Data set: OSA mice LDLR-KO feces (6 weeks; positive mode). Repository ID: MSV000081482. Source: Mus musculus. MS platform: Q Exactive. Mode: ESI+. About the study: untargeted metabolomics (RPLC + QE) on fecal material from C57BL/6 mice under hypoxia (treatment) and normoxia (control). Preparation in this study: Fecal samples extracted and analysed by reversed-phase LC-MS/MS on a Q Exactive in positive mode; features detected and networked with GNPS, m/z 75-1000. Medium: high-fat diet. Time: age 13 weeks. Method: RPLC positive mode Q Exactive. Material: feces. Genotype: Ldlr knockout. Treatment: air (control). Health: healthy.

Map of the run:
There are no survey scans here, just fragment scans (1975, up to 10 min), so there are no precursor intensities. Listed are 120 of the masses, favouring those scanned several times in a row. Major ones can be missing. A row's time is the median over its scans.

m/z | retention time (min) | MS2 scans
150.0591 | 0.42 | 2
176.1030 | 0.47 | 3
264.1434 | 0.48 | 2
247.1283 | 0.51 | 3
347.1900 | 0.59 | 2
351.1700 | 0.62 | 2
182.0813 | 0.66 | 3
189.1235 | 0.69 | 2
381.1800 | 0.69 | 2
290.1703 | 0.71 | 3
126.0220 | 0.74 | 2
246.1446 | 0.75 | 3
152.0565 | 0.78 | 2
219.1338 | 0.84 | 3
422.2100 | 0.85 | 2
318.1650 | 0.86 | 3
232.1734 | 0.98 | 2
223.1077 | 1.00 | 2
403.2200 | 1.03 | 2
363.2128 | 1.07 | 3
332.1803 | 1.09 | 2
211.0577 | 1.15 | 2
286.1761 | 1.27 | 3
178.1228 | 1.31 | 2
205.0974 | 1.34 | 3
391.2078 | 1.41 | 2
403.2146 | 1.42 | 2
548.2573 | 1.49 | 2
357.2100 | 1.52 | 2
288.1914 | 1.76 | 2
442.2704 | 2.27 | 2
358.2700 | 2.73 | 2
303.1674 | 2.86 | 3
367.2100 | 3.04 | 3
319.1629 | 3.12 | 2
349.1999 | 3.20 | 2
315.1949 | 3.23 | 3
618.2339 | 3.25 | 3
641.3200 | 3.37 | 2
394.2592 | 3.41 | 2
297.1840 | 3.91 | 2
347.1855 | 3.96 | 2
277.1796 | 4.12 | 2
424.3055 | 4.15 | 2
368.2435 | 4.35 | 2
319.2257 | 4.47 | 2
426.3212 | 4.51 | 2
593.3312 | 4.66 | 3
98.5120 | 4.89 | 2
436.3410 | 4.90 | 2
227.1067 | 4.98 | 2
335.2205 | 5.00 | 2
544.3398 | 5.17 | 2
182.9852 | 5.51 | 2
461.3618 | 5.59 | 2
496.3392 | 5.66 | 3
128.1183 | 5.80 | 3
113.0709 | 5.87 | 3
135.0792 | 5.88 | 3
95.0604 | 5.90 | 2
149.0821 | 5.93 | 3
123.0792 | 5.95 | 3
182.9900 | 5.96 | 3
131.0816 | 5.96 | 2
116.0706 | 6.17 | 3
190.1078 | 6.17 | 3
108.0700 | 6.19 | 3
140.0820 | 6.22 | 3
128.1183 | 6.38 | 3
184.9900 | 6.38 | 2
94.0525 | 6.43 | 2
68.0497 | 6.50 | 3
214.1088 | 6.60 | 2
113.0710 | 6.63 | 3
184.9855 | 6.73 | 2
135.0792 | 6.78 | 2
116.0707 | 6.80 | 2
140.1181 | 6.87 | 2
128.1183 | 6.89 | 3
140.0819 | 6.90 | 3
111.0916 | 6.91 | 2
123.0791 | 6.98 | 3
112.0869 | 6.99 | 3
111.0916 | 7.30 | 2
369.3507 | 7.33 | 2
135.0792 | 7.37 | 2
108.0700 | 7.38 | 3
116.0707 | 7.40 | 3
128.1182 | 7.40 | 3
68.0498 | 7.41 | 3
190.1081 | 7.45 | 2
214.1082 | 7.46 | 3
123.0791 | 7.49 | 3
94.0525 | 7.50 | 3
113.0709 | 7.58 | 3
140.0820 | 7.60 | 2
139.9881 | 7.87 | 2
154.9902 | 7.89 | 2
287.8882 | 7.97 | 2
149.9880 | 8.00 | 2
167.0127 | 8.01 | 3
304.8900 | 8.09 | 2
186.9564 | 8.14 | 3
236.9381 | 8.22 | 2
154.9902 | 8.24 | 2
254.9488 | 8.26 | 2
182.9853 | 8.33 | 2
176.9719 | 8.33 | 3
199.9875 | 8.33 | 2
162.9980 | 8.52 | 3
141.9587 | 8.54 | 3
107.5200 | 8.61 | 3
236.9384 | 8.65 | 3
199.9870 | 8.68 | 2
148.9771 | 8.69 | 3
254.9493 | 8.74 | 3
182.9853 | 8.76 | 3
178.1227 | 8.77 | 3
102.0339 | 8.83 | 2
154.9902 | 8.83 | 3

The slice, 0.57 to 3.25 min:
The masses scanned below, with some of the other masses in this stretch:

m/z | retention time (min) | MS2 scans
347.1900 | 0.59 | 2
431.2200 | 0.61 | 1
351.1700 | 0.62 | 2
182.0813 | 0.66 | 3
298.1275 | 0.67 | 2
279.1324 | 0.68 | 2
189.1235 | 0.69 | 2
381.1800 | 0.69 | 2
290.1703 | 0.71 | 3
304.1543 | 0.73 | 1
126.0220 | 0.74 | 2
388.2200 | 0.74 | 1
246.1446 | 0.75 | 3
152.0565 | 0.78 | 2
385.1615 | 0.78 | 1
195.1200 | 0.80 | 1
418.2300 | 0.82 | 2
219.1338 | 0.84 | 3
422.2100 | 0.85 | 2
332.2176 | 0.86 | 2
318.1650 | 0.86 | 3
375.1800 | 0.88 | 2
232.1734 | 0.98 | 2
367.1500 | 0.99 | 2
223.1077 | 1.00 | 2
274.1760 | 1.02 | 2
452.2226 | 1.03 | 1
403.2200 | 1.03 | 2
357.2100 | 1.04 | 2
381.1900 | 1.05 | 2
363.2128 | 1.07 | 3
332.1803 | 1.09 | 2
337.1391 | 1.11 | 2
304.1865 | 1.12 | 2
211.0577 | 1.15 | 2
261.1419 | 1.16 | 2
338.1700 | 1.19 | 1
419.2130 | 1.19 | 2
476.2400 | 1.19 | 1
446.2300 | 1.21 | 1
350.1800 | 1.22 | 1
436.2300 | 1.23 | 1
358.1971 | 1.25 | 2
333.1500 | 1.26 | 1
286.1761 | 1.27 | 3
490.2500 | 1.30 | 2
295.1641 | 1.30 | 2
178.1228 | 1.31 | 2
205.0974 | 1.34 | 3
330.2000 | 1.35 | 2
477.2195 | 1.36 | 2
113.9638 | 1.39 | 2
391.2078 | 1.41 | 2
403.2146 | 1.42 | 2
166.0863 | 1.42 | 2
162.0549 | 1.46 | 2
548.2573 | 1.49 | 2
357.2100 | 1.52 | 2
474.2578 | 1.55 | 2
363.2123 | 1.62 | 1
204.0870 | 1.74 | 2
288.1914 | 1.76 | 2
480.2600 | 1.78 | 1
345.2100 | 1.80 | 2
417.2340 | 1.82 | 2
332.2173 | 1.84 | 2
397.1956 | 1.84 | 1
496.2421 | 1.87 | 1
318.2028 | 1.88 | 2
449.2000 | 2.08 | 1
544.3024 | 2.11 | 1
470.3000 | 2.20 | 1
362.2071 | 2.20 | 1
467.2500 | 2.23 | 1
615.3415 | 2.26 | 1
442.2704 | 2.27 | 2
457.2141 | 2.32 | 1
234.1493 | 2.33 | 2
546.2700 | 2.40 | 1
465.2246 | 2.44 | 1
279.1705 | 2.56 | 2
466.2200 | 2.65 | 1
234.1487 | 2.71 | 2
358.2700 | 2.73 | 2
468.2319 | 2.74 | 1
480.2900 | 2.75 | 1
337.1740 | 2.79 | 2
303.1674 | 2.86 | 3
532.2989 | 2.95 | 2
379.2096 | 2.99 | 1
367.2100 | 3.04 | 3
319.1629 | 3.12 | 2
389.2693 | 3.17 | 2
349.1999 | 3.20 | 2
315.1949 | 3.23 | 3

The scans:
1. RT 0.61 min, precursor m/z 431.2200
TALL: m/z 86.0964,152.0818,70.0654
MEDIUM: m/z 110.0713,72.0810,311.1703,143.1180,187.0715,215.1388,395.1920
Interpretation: Small ions: 86.0964 C5H12N+, 72.0810 C4H10N+, 70.0654 C4H8N+.

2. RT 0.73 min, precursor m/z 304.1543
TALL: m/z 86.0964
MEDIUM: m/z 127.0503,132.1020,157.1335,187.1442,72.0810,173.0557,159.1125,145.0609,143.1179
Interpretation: Small ions: 86.0964 C5H12N+, 72.0810 C4H10N+.

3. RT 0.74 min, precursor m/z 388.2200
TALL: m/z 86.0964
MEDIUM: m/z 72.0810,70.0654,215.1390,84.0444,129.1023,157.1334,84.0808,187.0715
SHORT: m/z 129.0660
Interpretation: Small ions: 86.0964 C5H12N+, 84.0808 C5H10N+, 84.0444 C4H6NO+, 72.0810 C4H10N+, 70.0654 C4H8N+.

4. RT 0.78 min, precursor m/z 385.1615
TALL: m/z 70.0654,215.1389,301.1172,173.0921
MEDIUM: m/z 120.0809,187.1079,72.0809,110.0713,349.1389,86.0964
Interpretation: Ion formula probably C17H25N2O8+.
Possible structures for C17H24N2O8 [M+H]+ (probability): 0.07 O=C(CNC1C(O)OC(CO)C(O)C1O)NC(Cc1ccccc1)C(=O)O (in silico) | 0.04 O=C(CNCC1(O)OC(CO)C(O)C1O)NC(Cc1ccccc1)C(=O)O (in silico) | 0.89 something else
Peak formulas, by exact mass: 70.0654 C4H8N+ | 72.0809 C4H10N+ | 86.0964 C5H12N+ | 120.0809 C8H10N+ | 173.0921 C7H13N2O3+ | 187.1079 C8H15N2O3+ | 215.1389 C10H19N2O3+ | 301.1172 C16H17N2O4+ | 349.1389 C17H21N2O6+ (loss of 2 H2O)

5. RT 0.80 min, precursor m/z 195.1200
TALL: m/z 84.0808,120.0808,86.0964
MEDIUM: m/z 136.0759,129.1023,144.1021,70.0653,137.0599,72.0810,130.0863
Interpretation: Small ions: 86.0964 C5H12N+, 84.0808 C5H10N+, 72.0810 C4H10N+, 70.0653 C4H8N+.

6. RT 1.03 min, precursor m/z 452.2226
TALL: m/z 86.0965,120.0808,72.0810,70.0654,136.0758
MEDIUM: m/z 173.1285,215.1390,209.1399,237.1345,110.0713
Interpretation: Small ions: 120.0808 C8H10N+, 86.0965 C5H12N+, 72.0810 C4H10N+, 70.0654 C4H8N+.

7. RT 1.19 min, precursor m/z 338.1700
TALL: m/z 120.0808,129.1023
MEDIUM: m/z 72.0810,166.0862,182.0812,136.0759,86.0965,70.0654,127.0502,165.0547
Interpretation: [M+H]+ of C16H23N3O5; a weak lead is Thr-Ala-Phe, CC(NC(=O)C(N)C(C)O)C(=O)NC(Cc1ccccc1)C(=O)O or something close to it.
Peak formulas, by exact mass: 70.0654 C4H8N+ | 72.0810 C4H10N+ | 86.0965 C5H12N+ | 120.0808 C8H10N+ | 127.0502 C5H7N2O2+ | 129.1023 C6H13N2O+ | 136.0759 C8H10NO+ | 165.0547 C9H9O3+ | 166.0862 C9H12NO2+ | 182.0812 C9H12NO3+

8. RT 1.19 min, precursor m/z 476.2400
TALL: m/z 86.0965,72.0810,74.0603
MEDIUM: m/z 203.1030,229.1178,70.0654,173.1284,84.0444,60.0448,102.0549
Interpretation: Small ions: 102.0549 C4H8NO2+, 86.0965 C5H12N+, 84.0444 C4H6NO+, 74.0603 C3H8NO+, 72.0810 C4H10N+, 70.0654 C4H8N+, 60.0448 C2H6NO+.

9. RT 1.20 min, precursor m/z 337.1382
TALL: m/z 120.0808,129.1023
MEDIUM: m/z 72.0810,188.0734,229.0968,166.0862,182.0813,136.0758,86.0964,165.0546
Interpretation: Small ions: 120.0808 C8H10N+, 86.0964 C5H12N+, 72.0810 C4H10N+.

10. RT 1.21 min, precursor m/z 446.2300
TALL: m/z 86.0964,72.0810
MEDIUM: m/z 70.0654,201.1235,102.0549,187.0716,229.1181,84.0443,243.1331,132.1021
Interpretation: Small ions: 102.0549 C4H8NO2+, 86.0964 C5H12N+, 84.0443 C4H6NO+, 72.0810 C4H10N+, 70.0654 C4H8N+.

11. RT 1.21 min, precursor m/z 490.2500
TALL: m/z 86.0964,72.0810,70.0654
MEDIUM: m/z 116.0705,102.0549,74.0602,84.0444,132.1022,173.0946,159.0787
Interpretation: Small ions: 116.0705 C5H10NO2+, 102.0549 C4H8NO2+, 86.0964 C5H12N+, 84.0444 C4H6NO+, 74.0602 C3H8NO+, 72.0810 C4H10N+, 70.0654 C4H8N+.

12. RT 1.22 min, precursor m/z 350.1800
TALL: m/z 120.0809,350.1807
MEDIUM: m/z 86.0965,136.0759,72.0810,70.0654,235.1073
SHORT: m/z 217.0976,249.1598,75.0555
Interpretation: Ion formula probably C15H28NO8+.
Peak formulas, by exact mass: 70.0654 C4H8N+ | 72.0810 C4H10N+ | 86.0965 C5H12N+ | 120.0809 C8H10N+ | 136.0759 C8H10NO+ | 350.1807 precursor

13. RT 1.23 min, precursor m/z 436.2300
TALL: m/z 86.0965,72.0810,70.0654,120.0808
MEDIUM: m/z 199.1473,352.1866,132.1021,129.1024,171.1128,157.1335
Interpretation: Ion formula probably C18H34N3O9+.
Peak formulas, by exact mass: 70.0654 C4H8N+ | 72.0810 C4H10N+ | 86.0965 C5H12N+ | 120.0808 C8H10N+ | 129.1024 C6H13N2O+ | 132.1021 C6H14NO2+ | 157.1335 C8H17N2O+ | 171.1128 C8H15N2O2+ | 199.1473 C15H19+ | 352.1866 C17H26N3O5+

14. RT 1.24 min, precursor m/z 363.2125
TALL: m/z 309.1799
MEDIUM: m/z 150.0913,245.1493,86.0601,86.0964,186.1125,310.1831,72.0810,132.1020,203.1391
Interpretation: Ion C16H31N2O7+, likely [M+H]+ of C16H30N2O7; structure open.
Peak formulas, by exact mass: 72.0810 C4H10N+ | 86.0601 C4H8NO+ | 86.0964 C5H12N+ | 132.1020 C6H14NO2+ | 150.0913 C9H12NO+ | 186.1125 C9H16NO3+ | 203.1391 C9H19N2O3+ | 245.1493 C11H21N2O4+ | 309.1799 C16H25N2O4+ (loss of 3 H2O)

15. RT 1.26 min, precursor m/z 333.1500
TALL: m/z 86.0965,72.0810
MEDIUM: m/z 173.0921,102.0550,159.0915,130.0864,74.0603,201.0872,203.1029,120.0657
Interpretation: Small ions: 120.0657 C4H10NO3+, 102.0550 C4H8NO2+, 86.0965 C5H12N+, 74.0603 C3H8NO+, 72.0810 C4H10N+.

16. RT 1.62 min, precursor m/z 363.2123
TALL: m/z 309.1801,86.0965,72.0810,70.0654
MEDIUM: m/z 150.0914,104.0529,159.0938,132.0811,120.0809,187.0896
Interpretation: Ion C16H31N2O7+, likely [M+H]+ of C16H30N2O7; structure open. This scan alone may not settle the call.
Peak formulas, by exact mass: 70.0654 C4H8N+ | 72.0810 C4H10N+ | 86.0965 C5H12N+ | 120.0809 C8H10N+ | 132.0811 C9H10N+ | 150.0914 C9H12NO+ | 309.1801 C16H25N2O4+ (loss of 3 H2O)

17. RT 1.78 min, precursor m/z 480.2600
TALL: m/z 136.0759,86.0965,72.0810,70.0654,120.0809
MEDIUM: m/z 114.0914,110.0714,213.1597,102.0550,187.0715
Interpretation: Small ions: 120.0809 C8H10N+, 102.0550 C4H8NO2+, 86.0965 C5H12N+, 72.0810 C4H10N+, 70.0654 C4H8N+.

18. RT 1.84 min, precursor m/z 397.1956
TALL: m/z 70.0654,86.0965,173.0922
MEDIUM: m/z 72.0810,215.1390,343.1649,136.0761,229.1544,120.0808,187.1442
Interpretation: Tentative formulas, best first: C19H29N2O7+ 0.11. Mass differences fit 3 H2O to 343.1649. Small ions: 120.0808 C8H10N+, 86.0965 C5H12N+, 72.0810 C4H10N+, 70.0654 C4H8N+.

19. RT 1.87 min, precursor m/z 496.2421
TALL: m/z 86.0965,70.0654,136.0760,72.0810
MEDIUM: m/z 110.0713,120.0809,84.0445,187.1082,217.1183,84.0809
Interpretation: Ion formula probably C22H34N5O8+. This spectrum alone may not be enough to confirm it.
Possible structures for C22H33N5O8 [M+H]+ (probability): 0.12 CC(C)C(NC(=O)C(N)CO)C(=O)NC(CO)C(=O)NC(Cc1ccccc1)C(=O)NCC(=O)O (in silico) | 0.88 something else
Peak formulas, by exact mass: 70.0654 C4H8N+ | 72.0810 C4H10N+ | 84.0445 C4H6NO+ | 84.0809 C5H10N+ | 86.0965 C5H12N+ | 110.0713 C5H8N3+ | 120.0809 C8H10N+ | 136.0760 C8H10NO+ | 187.1082 C8H15N2O3+ | 217.1183 C9H17N2O4+

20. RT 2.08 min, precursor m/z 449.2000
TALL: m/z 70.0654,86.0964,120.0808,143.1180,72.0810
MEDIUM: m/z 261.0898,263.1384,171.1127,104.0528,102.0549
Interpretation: Small ions: 120.0808 C8H10N+, 102.0549 C4H8NO2+, 86.0964 C5H12N+, 72.0810 C4H10N+, 70.0654 C4H8N+.

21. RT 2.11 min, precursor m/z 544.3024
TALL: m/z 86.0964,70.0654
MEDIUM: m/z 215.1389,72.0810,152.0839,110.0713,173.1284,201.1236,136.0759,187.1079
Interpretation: Ion formula probably C24H42N5O9+.
Peak formulas, by exact mass: 70.0654 C4H8N+ | 72.0810 C4H10N+ | 86.0964 C5H12N+ | 110.0713 C5H8N3+ | 136.0759 C8H10NO+ | 152.0839 C9H12O2+• | 173.1284 C8H17N2O2+ | 187.1079 C8H15N2O3+ | 201.1236 C9H17N2O3+ | 215.1389 C10H19N2O3+

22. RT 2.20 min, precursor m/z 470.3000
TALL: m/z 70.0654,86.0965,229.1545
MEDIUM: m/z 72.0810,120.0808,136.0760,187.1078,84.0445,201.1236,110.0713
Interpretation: Tentative formulas, best first: C27H40N3O4+ 0.09. Small ions: 120.0808 C8H10N+, 86.0965 C5H12N+, 84.0445 C4H6NO+, 72.0810 C4H10N+, 70.0654 C4H8N+.

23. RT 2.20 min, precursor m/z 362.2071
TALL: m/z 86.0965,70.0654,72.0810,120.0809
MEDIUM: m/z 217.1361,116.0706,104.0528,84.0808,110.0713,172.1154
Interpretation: Ion C16H32N3O4S+, likely [M+H]+ of C16H31N3O4S; structure open.
Possible structures for C16H31N3O4S [M+H]+ (probability): 0.11 Met-Ile-Val, CCC(C)C(NC(=O)C(N)CCSC)C(=O)NC(C(=O)O)C(C)C | 0.09 Met-Leu-Val, CSCCC(N)C(=O)NC(CC(C)C)C(=O)NC(C(=O)O)C(C)C | 0.80 something else
Peak formulas, by exact mass: 70.0654 C4H8N+ | 72.0810 C4H10N+ | 84.0808 C5H10N+ | 86.0965 C5H12N+ | 104.0528 C4H10NS+ | 110.0713 C5H8N3+ | 116.0706 C5H10NO2+ | 120.0809 C8H10N+ | 172.1154 C9H18NS+ | 217.1361 C10H21N2OS+

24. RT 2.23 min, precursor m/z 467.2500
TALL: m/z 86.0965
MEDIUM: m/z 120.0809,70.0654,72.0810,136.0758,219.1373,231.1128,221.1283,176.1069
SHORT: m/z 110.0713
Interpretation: Ion formula probably C22H35N4O7+.
Peak formulas, by exact mass: 70.0654 C4H8N+ | 72.0810 C4H10N+ | 86.0965 C5H12N+ | 110.0713 C5H8N3+ | 120.0809 C8H10N+ | 136.0758 C8H10NO+ | 176.1069 C11H14NO+ | 219.1373 C14H19O2+ | 221.1283 C12H17N2O2+ | 231.1128 C13H15N2O2+

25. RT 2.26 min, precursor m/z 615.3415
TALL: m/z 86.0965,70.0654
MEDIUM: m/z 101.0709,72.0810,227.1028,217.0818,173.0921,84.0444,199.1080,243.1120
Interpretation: Small ions: 101.0709 C4H9N2O+, 86.0965 C5H12N+, 84.0444 C4H6NO+, 72.0810 C4H10N+, 70.0654 C4H8N+.

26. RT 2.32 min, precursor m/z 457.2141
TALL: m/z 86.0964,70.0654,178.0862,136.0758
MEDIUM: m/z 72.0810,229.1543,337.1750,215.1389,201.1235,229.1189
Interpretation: Small ions: 86.0964 C5H12N+, 72.0810 C4H10N+, 70.0654 C4H8N+.

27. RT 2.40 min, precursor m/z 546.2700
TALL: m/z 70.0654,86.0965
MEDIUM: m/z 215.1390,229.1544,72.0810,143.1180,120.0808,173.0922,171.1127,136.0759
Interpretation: Small ions: 120.0808 C8H10N+, 86.0965 C5H12N+, 72.0810 C4H10N+, 70.0654 C4H8N+.

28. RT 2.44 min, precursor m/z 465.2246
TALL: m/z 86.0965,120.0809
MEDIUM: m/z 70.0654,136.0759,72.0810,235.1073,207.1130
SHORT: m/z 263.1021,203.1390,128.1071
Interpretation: Small ions: 120.0809 C8H10N+, 86.0965 C5H12N+, 72.0810 C4H10N+, 70.0654 C4H8N+.

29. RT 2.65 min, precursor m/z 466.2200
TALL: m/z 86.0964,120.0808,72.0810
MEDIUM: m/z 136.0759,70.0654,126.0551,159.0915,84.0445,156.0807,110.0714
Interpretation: Small ions: 159.0915 C10H11N2+, 156.0807 C11H10N+, 120.0808 C8H10N+, 86.0964 C5H12N+, 84.0445 C4H6NO+, 72.0810 C4H10N+, 70.0654 C4H8N+.

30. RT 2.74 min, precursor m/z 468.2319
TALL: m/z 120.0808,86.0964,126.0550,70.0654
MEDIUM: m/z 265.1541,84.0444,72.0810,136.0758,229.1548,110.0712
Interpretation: Tentative formulas, best first: C26H34N3O3S+ 0.21. Mass differences fit C8H13NO5 to 265.1541. Small ions: 120.0808 C8H10N+, 86.0964 C5H12N+, 84.0444 C4H6NO+, 72.0810 C4H10N+, 70.0654 C4H8N+.

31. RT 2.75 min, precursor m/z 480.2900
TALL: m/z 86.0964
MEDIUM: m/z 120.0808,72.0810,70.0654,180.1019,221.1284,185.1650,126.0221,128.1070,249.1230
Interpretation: Small ions: 120.0808 C8H10N+, 86.0964 C5H12N+, 72.0810 C4H10N+, 70.0654 C4H8N+.

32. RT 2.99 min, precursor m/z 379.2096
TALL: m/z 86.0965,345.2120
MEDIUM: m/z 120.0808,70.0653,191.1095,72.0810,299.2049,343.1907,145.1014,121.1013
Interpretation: Mass differences fit 2 H2O to 343.1907. Small ions: 145.1014 C11H13+, 121.1013 C9H13+, 120.0808 C8H10N+, 86.0965 C5H12N+, 72.0810 C4H10N+, 70.0653 C4H8N+.

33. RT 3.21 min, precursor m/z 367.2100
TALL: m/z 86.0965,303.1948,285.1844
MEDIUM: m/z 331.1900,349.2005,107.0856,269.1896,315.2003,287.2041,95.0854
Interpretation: Mass differences fit H2O to 349.2005, 2 H2O to 331.1900, CH2O2 + H2O to 303.1948. Small ions: 107.0856 C8H11+, 95.0854 C7H11+, 86.0965 C5H12N+.

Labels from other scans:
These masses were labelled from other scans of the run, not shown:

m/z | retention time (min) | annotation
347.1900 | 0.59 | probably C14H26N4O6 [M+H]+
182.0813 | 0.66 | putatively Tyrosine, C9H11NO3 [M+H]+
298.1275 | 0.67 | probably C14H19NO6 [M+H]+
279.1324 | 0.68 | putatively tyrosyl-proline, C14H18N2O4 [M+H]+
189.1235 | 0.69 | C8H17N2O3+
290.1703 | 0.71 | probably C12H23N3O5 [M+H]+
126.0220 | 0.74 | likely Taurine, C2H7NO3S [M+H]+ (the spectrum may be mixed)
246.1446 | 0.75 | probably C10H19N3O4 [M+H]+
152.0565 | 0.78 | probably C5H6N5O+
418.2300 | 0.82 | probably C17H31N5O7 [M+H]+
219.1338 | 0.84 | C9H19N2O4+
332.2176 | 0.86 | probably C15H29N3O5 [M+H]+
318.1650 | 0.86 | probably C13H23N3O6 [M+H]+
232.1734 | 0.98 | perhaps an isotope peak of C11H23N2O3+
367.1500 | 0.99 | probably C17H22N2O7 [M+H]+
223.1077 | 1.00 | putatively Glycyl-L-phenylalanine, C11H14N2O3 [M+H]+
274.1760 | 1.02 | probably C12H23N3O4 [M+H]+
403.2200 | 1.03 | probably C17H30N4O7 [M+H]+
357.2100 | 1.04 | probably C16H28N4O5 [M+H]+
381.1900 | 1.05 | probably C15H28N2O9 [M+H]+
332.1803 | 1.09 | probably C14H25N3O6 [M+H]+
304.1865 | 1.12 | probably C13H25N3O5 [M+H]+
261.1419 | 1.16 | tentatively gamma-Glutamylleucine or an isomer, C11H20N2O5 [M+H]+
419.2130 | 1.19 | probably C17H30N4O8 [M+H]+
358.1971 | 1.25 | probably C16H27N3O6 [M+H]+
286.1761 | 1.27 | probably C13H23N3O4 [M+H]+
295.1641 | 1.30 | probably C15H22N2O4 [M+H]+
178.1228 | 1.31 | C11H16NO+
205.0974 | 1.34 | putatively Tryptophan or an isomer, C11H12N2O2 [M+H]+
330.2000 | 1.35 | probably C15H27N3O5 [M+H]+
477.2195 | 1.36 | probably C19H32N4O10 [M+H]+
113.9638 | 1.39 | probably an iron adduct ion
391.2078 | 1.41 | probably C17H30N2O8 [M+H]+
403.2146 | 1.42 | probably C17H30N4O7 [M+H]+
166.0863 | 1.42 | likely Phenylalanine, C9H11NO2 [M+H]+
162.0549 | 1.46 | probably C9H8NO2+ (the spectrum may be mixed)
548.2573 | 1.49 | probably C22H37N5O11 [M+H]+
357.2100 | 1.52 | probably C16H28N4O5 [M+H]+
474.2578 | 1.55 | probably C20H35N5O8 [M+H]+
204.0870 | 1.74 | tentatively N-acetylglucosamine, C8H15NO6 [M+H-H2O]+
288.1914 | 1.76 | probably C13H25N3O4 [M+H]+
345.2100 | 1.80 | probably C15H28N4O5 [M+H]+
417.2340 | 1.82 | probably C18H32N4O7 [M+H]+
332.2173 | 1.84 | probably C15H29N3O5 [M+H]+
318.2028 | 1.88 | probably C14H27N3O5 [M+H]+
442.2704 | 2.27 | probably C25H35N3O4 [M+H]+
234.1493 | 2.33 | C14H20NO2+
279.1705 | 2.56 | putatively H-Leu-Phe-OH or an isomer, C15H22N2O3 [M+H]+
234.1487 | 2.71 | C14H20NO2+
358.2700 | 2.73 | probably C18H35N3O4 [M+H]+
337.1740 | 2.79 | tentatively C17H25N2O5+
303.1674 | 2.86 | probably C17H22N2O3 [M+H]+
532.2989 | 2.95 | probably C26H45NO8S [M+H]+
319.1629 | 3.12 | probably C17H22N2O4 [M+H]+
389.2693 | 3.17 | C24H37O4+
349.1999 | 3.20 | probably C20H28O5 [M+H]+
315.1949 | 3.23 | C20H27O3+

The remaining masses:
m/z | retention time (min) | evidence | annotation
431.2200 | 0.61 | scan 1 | no label
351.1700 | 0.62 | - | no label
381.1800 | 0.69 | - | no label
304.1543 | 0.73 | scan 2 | no label
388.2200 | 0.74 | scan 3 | no label
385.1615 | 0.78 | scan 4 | tentatively C17H25N2O8+
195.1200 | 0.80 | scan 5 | no label
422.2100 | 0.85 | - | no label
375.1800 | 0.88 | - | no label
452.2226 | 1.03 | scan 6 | no label
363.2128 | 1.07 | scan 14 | probably C16H30N2O7 [M+H]+
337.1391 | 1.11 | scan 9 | no label
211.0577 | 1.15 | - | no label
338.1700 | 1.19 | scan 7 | tentatively Thr-Ala-Phe or an isomer, C16H23N3O5 [M+H]+
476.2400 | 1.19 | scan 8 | no label
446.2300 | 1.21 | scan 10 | no label
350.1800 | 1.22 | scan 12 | tentatively C15H28NO8+
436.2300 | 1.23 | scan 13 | tentatively C18H34N3O9+
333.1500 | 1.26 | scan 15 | no label
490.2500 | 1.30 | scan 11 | no label
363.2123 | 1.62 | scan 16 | probably C16H30N2O7 [M+H]+
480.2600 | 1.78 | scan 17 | no label
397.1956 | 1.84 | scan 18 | no label
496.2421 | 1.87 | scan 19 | tentatively C22H34N5O8+
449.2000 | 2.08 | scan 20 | no label
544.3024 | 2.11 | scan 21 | tentatively C24H42N5O9+
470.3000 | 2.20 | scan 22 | no label
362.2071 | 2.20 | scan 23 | probably C16H31N3O4S [M+H]+
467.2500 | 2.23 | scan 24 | tentatively C22H35N4O7+
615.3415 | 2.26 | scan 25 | no label
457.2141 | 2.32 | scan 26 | no label
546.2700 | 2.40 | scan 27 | no label
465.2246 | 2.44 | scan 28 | no label
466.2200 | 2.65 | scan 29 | no label
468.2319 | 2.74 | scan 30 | no label
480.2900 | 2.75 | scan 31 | no label
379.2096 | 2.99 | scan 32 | no label
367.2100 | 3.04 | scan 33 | no label